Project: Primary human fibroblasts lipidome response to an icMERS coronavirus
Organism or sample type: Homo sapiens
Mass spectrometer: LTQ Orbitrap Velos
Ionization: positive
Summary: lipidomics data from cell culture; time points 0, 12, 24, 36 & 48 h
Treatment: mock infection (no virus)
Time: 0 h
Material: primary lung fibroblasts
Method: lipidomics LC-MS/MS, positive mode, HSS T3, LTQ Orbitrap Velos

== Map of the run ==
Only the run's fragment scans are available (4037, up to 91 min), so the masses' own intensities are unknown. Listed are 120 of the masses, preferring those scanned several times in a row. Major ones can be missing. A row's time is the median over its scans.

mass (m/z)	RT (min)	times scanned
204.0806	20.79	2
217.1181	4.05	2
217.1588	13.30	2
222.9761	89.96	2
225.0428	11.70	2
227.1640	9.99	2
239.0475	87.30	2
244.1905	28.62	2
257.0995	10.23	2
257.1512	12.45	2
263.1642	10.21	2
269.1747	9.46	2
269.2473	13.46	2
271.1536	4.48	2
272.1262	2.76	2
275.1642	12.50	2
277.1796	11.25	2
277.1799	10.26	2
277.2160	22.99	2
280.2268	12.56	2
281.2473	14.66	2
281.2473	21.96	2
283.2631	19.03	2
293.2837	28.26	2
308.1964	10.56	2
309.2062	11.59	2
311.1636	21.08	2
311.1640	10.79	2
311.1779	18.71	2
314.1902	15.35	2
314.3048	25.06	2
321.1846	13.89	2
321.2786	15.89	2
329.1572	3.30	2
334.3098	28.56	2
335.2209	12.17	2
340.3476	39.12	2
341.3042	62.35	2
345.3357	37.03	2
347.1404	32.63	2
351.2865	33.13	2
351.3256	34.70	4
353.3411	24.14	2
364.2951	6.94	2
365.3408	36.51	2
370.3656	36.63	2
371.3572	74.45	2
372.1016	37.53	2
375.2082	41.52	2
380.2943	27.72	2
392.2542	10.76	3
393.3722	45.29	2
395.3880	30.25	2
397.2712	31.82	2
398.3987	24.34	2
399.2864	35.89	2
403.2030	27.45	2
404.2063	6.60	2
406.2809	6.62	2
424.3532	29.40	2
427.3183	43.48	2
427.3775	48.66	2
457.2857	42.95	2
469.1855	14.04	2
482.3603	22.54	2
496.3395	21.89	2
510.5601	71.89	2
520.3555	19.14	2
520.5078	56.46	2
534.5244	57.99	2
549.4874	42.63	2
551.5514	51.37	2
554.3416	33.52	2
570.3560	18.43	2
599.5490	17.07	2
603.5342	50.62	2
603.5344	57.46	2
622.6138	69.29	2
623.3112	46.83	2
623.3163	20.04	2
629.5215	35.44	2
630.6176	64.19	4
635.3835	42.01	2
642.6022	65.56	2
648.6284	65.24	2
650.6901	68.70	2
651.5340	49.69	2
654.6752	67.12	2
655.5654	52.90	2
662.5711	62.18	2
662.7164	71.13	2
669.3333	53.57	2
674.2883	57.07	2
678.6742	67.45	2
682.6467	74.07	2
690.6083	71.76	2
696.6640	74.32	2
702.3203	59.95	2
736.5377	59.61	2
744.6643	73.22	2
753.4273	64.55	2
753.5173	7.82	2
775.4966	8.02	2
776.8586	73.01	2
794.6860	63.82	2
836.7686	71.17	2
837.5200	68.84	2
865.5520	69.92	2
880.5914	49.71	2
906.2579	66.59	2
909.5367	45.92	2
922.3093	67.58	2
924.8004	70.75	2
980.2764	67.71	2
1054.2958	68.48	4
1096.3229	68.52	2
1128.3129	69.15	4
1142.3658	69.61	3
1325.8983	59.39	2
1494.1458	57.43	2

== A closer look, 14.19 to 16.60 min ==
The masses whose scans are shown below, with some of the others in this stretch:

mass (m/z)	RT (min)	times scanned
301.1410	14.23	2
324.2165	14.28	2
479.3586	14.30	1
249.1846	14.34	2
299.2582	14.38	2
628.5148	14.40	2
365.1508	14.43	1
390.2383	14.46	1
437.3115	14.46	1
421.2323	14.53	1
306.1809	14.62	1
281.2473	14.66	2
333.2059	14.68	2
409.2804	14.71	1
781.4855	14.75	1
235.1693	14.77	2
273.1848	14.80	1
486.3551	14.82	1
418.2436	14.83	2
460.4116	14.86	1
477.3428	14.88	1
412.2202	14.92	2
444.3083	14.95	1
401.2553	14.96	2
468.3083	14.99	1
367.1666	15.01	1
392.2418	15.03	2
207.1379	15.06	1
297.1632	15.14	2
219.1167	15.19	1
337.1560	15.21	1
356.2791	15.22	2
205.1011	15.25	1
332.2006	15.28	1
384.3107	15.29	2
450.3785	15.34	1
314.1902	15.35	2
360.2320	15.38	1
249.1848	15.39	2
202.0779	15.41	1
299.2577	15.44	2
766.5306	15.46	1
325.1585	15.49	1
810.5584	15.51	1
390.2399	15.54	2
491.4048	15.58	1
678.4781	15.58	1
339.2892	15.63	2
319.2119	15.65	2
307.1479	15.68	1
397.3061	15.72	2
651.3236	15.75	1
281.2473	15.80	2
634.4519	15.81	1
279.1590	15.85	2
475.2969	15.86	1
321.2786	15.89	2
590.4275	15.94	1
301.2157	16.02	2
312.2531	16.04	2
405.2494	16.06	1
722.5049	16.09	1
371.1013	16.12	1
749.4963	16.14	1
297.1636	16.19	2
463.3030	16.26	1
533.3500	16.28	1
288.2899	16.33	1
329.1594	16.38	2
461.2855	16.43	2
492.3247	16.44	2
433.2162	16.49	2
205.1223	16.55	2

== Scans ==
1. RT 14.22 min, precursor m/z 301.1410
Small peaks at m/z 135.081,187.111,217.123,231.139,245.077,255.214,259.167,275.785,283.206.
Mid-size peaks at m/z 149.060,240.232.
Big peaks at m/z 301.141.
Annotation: Best ion formula, uncertain: C16H22NaO4+.
Assigned peaks: 301.141 precursor | 245.077 C12H14NaO4+ | 231.139 C15H19O2+ | 217.123 C14H17O2+ | 187.111 C13H15O+ | 149.060 C9H9O2+ | 135.081 C9H11O+

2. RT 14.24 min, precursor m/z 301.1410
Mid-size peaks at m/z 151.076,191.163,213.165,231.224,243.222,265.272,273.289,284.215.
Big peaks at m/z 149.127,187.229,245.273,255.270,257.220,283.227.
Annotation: Best ion formula, uncertain: C16H22NaO4+. Some main peaks are unassigned, so the spectrum may be mixed.

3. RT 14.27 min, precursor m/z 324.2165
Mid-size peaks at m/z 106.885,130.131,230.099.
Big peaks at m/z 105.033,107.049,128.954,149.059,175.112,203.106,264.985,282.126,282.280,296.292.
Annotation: Best ion formula, uncertain: C18H30NO4+.

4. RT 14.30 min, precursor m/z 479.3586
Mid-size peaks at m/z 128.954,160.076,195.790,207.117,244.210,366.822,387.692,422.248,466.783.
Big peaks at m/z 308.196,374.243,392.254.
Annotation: Formula candidates: C26H47N4O4+, score 0.25. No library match.

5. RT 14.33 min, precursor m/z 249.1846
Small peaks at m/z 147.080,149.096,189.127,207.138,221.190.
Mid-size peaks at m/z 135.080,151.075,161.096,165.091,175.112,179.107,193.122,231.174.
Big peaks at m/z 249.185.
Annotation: Likely formula C16H24O2 ([M+H]+, ion C16H25O2+). Likely class: Organooxygen compounds.
Assigned peaks: 249.185 precursor | 231.174 C16H23O+ | 221.190 C15H25O+ | 207.138 C13H19O2+ | 193.122 C12H17O2+ | 189.127 C13H17O+ | 179.107 C11H15O2+ | 175.112 C12H15O+ | 165.091 C10H13O2+ | 161.096 C11H13O+ | 151.075 C9H11O2+ | 149.096 C10H13O+ | 147.080 C10H11O+ | 135.080 C9H11O+

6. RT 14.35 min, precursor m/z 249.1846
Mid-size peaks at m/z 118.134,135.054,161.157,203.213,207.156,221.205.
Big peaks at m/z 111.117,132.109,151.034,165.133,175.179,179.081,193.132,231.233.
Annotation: Composition C16H25O2+; not identified further. A better scan would help confirm this. Some main peaks are unassigned, so the spectrum may be mixed.

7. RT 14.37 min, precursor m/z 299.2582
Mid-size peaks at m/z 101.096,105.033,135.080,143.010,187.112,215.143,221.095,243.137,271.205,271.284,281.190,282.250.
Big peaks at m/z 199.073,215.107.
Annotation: Best ion formula, uncertain: C18H35O3+. A better scan would help confirm this.

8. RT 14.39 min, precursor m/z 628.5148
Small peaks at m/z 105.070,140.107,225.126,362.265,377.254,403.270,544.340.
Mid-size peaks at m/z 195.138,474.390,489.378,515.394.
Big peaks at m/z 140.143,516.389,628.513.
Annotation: Formula candidates: C36H70NO7+, score 0.82. Assuming C36H70NO7+: assigned product ions: 516.389 C28H54NO7+, 515.394 C29H55O7+, 489.378 C27H53O7+, 195.138 C12H19O2+, 140.143 C9H18N+, 140.107 C8H14NO+, 105.070 C8H9+. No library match.

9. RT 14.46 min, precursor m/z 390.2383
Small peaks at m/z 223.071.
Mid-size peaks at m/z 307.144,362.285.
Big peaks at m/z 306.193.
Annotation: Formula candidates: C21H32N3O4+, score 0.21. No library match.

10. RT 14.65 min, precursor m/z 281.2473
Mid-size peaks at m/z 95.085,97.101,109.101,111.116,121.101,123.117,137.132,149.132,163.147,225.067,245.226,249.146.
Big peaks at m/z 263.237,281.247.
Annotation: Composition C18H33O2+; not identified further.
Assigned peaks: 281.247 precursor | 263.237 C18H31O+ | 245.226 C18H29+ | 163.147 C12H19+ | 149.132 C11H17+ | 137.132 C10H17+ | 123.117 C9H15+ | 121.101 C9H13+ | 111.116 C8H15+ | 109.101 C8H13+ | 97.101 C7H13+ | 95.085 C7H11+

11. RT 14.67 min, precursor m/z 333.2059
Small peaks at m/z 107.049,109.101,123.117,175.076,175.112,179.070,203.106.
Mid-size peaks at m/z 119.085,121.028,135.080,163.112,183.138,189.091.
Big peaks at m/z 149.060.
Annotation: Composition C20H29O4+; not identified further.
Assigned peaks: 189.091 C12H13O2+ | 183.138 C11H19O2+ | 163.112 C11H15O+ | 149.060 C9H9O2+ | 135.080 C9H11O+ | 121.028 C7H5O2+ | 119.085 C9H11+

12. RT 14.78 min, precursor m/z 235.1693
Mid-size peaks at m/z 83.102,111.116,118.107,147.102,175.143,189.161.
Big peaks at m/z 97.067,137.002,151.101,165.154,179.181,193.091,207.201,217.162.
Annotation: Best ion formula, uncertain: C15H23O2+. Some main peaks are unassigned, so the spectrum may be mixed.

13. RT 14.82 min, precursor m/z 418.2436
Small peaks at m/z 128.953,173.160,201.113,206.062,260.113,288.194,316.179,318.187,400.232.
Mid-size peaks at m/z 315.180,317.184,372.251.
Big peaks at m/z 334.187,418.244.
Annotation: Likely formula C21H31N5O4 ([M+H]+, ion C21H32N5O4+).
Assigned peaks: 418.244 precursor | 334.187 C16H24N5O3+ | 317.184 C16H23N5O2+• | 315.180 C17H23N4O2+ | 260.113 C12H14N5O2+

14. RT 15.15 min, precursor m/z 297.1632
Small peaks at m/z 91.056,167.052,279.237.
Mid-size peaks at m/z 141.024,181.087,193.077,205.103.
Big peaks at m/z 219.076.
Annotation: Composition C23H21+; not identified further. A better scan would help confirm this. Some main peaks are unassigned, so the spectrum may be mixed.

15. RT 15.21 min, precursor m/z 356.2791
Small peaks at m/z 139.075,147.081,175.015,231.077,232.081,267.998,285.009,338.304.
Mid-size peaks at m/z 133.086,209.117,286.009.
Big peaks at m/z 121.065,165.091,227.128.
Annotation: [M+NH4]+ of C20H34O4; best candidate, uncertain: CC(C)(C)CC(C)(C)c1ccc(OCCOCCOCCO)cc1.
Assigned peaks: 227.128 C12H19O4+ | 165.091 C10H13O2+ | 139.075 C8H11O2+ | 121.065 C8H9O+
Chance of each structure for C20H34O4 [M+NH4]+: 0.64 CC(C)(C)CC(C)(C)c1ccc(OCCOCCOCCO)cc1 | 0.06 CCCCCC(C)(C)c1ccc(OCCOCCOCCO)cc1 | 0.30 not listed

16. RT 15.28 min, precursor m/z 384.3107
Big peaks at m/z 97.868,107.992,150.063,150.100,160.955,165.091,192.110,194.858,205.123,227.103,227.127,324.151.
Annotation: Best ion formula, uncertain: C22H42NO4+.

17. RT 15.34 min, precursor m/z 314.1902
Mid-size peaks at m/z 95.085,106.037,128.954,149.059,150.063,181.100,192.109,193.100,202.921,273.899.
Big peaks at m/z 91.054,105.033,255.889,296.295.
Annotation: Low-mass fragments fit 95.085 C7H11+, 91.054 C7H7+. No formula scored well. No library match.

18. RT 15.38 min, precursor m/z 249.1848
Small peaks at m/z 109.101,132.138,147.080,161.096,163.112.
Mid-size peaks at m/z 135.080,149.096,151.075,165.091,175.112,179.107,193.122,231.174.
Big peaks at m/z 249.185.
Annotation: Likely formula C16H24O2 ([M+H]+, ion C16H25O2+).
Assigned peaks: 249.185 precursor | 231.174 C16H23O+ | 193.122 C12H17O2+ | 179.107 C11H15O2+ | 175.112 C12H15O+ | 165.091 C10H13O2+ | 163.112 C11H15O+ | 161.096 C11H13O+ | 151.075 C9H11O2+ | 149.096 C10H13O+ | 147.080 C10H11O+ | 135.080 C9H11O+ | 109.101 C8H13+

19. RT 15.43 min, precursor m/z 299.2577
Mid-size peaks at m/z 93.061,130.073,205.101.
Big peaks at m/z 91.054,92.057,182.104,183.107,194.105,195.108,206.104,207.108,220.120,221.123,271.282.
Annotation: Composition C18H35O3+; not identified further. A better scan would help confirm this.

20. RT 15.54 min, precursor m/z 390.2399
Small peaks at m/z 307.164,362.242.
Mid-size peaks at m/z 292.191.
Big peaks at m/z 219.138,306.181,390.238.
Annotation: Likely formula C21H31N3O4 ([M+H]+, ion C21H32N3O4+).
Assigned peaks: 390.238 precursor | 306.181 C16H24N3O3+ | 292.191 C17H26NO3+ | 219.138 C14H19O2+

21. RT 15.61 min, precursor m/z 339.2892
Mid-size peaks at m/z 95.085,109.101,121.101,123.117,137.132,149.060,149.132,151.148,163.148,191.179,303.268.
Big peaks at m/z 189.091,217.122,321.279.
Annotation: Composition C21H39O3+; not identified further.

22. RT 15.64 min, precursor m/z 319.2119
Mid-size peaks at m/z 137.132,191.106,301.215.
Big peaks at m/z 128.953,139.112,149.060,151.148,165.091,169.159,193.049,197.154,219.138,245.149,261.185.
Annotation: Low-mass fragments fit 169.159 C11H21O+, 151.148 C11H19+, 139.112 C9H15O+, 137.132 C10H17+. No formula scored well. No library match.

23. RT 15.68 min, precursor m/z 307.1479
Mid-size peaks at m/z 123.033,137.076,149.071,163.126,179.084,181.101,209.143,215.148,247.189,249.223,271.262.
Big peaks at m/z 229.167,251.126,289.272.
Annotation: No formula scored well. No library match.

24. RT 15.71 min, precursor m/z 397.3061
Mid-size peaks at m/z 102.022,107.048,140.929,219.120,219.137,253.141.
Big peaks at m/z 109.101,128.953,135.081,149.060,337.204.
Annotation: Low-mass fragments fit 135.081 C9H11O+, 109.101 C8H13+. No formula scored well. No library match.

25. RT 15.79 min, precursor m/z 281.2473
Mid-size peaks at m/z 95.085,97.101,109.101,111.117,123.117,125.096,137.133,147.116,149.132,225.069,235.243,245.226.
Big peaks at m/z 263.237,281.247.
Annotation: Best ion formula, uncertain: C18H33O2+. A better scan would help confirm this.
Assigned peaks: 281.247 precursor | 263.237 C18H31O+ | 245.226 C18H29+ | 149.132 C11H17+ | 147.116 C11H15+ | 137.133 C10H17+ | 125.096 C8H13O+ | 123.117 C9H15+ | 111.117 C8H15+ | 109.101 C8H13+ | 97.101 C7H13+ | 95.085 C7H11+

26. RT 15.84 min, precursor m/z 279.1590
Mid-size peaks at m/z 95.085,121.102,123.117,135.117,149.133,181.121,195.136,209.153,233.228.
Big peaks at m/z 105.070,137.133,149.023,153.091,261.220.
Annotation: Likely formula C16H22O4 ([M+H]+, ion C16H23O4+). Likely class: Benzene and substituted derivatives.
Assigned peaks: 209.153 C13H21O2+ | 181.121 C11H17O2+ | 153.091 C9H13O2+ | 149.133 C11H17+ | 149.023 C8H5O3+ | 137.133 C10H17+ | 135.117 C10H15+ | 123.117 C9H15+ | 121.102 C9H13+ | 105.070 C8H9+ | 95.085 C7H11+
Chance of each structure for C16H22O4 [M+H]+: 0.17 Dibutyl phthalate, CCCCOC(=O)c1ccccc1C(=O)OCCCC | 0.04 Diisobutyl phthalate, CC(C)COC(=O)c1ccccc1C(=O)OCC(C)C | 0.79 not listed

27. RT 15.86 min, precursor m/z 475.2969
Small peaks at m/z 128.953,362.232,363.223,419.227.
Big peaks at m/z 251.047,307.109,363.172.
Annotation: Likely formula C28H43O4P ([M+H]+, ion C28H44O4P+). Likely class: Organic phosphoric acids and derivatives.
Assigned peaks: 363.172 C20H28O4P+ | 307.109 C16H20O4P+ | 251.047 C12H12O4P+
Chance of each structure for C28H43O4P [M+H]+: 0.35 bis(2,4-ditert-butylphenyl) hydrogen phosphate, CC(C)(C)c1ccc(OP(=O)(O)Oc2ccc(C(C)(C)C)cc2C(C)(C)C)c(C(C)(C)C)c1 | 0.65 not listed

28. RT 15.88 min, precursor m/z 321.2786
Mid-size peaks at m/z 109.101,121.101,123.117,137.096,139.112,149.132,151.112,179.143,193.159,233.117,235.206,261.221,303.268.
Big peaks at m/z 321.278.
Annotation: Likely formula C21H36O2 ([M+H]+, ion C21H37O2+).
Assigned peaks: 321.278 precursor | 303.268 C21H35O+ | 261.221 C18H29O+ | 235.206 C16H27O+ | 193.159 C13H21O+ | 179.143 C12H19O+ | 151.112 C10H15O+ | 149.132 C11H17+ | 139.112 C9H15O+ | 137.096 C9H13O+ | 123.117 C9H15+ | 121.101 C9H13+ | 109.101 C8H13+

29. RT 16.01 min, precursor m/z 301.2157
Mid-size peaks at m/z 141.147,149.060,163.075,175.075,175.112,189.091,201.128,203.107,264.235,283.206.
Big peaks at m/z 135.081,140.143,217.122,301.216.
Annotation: Likely formula C20H28O2 ([M+H]+, ion C20H29O2+).
Assigned peaks: 301.216 precursor | 283.206 C20H27O+ | 217.122 C14H17O2+ | 203.107 C13H15O2+ | 201.128 C14H17O+ | 189.091 C12H13O2+ | 175.112 C12H15O+ | 175.075 C11H11O2+ | 163.075 C10H11O2+ | 149.060 C9H9O2+ | 135.081 C9H11O+

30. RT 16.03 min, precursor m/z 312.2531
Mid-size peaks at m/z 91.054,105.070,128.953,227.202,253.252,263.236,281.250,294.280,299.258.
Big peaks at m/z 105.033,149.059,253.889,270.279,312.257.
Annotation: Low-mass fragments fit 105.070 C8H9+, 91.054 C7H7+. No formula scored well. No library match.

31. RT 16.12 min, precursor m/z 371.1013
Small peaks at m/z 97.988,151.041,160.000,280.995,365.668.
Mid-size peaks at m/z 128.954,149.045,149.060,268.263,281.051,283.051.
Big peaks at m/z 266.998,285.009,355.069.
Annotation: Reads as siloxane background ion.

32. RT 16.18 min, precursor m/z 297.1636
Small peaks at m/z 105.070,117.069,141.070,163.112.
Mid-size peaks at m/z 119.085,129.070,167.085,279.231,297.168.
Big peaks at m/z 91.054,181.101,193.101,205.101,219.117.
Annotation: Composition C23H21+; not identified further.
Assigned peaks: 219.117 C17H15+ | 205.101 C16H13+ | 193.101 C15H13+ | 181.101 C14H13+ | 167.085 C13H11+ | 129.070 C10H9+ | 119.085 C9H11+ | 105.070 C8H9+ | 91.054 C7H7+

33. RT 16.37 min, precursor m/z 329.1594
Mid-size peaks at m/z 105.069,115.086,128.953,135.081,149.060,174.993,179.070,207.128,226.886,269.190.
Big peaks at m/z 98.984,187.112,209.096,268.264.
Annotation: Low-mass fragments fit 135.081 C9H11O+, 115.086 C5H11N2O+, 105.069 C8H9+. No formula scored well. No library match.

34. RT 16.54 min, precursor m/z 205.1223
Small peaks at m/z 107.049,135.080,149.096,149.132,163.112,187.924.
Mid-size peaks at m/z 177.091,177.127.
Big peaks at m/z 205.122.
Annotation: Composition C13H17O2+; not identified further.
Assigned peaks: 205.122 precursor | 177.127 C12H17O+ | 177.091 C11H13O2+ | 163.112 C11H15O+ | 149.096 C10H13O+ | 135.080 C9H11O+ | 107.049 C7H7O+

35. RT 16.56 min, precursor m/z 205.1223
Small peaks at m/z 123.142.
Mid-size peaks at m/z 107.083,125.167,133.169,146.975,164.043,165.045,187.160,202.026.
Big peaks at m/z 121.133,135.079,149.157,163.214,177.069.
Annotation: Composition C13H17O2+; not identified further. A better scan would help confirm this. Some main peaks are unassigned, so the spectrum may be mixed.

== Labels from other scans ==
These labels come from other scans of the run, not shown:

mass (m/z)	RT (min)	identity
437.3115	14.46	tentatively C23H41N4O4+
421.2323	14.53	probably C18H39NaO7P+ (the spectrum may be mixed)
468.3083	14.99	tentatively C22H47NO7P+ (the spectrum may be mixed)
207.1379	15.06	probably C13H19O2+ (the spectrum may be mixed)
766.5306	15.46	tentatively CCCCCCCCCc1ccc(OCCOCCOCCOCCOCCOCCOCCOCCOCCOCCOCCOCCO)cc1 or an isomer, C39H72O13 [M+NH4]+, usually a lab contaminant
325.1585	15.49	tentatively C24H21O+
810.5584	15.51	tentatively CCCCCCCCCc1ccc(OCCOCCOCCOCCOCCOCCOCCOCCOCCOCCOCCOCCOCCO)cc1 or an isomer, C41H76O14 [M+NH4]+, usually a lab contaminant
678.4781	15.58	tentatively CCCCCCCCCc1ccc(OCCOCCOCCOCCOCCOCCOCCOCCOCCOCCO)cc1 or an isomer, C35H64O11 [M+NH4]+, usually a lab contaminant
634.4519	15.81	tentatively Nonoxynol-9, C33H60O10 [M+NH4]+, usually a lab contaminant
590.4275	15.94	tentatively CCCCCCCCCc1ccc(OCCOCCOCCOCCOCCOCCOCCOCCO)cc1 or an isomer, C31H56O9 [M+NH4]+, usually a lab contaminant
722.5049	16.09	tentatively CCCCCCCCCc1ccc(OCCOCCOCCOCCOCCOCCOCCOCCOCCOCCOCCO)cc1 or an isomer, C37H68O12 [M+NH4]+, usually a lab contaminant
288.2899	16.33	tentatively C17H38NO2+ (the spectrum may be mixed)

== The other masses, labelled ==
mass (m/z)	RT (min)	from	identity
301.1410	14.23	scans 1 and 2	tentatively C16H22NaO4+
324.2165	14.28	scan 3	tentatively C18H30NO4+
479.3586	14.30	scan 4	unlabelled
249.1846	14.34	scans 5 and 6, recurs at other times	probably C16H24O2 [M+H]+ (perhaps background, or a peak's tail)
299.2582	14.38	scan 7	tentatively C18H35O3+
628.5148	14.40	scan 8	unlabelled
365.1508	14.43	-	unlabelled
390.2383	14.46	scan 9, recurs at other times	unlabelled (perhaps background, or a peak's tail)
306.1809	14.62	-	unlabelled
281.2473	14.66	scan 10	C18H33O2+
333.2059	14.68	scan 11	C20H29O4+
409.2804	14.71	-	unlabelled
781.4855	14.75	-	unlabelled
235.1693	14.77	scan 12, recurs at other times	tentatively C15H23O2+ (the spectrum may be mixed) (perhaps background, or a peak's tail)
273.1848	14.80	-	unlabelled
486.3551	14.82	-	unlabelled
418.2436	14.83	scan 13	probably C21H31N5O4 [M+H]+
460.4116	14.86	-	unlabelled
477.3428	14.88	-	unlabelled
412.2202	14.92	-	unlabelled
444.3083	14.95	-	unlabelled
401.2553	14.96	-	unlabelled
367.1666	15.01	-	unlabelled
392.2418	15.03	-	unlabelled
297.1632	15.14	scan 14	probably C23H21+ (the spectrum may be mixed)
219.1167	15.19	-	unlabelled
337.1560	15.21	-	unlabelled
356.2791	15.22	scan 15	tentatively CC(C)(C)CC(C)(C)c1ccc(OCCOCCOCCO)cc1, C20H34O4 [M+NH4]+, usually a lab contaminant
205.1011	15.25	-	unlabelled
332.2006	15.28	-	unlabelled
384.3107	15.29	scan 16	tentatively C22H42NO4+
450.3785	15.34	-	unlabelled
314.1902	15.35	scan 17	unlabelled
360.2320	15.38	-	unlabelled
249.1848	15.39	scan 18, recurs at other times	probably C16H24O2 [M+H]+ (perhaps background, or a peak's tail)
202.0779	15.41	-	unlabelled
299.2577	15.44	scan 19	probably C18H35O3+
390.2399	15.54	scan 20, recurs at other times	probably C21H31N3O4 [M+H]+ (perhaps background, or a peak's tail)
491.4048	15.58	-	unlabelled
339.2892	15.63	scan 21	probably C21H39O3+
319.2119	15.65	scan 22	unlabelled
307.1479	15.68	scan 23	unlabelled
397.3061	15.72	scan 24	unlabelled
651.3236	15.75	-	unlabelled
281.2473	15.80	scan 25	tentatively C18H33O2+
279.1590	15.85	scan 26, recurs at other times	probably C16H22O4 [M+H]+ (perhaps background, or a peak's tail)
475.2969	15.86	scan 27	probably C28H43O4P [M+H]+
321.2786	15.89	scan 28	probably C21H36O2 [M+H]+
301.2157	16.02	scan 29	probably C20H28O2 [M+H]+
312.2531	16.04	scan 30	unlabelled
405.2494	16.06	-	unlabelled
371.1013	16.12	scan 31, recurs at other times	probably a siloxane background ion (perhaps background, or a peak's tail)
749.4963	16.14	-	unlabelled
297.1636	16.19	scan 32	C23H21+
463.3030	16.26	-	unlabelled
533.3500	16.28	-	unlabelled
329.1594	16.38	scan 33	unlabelled
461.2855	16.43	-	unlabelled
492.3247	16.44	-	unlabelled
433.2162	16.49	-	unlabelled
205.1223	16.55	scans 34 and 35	C13H17O2+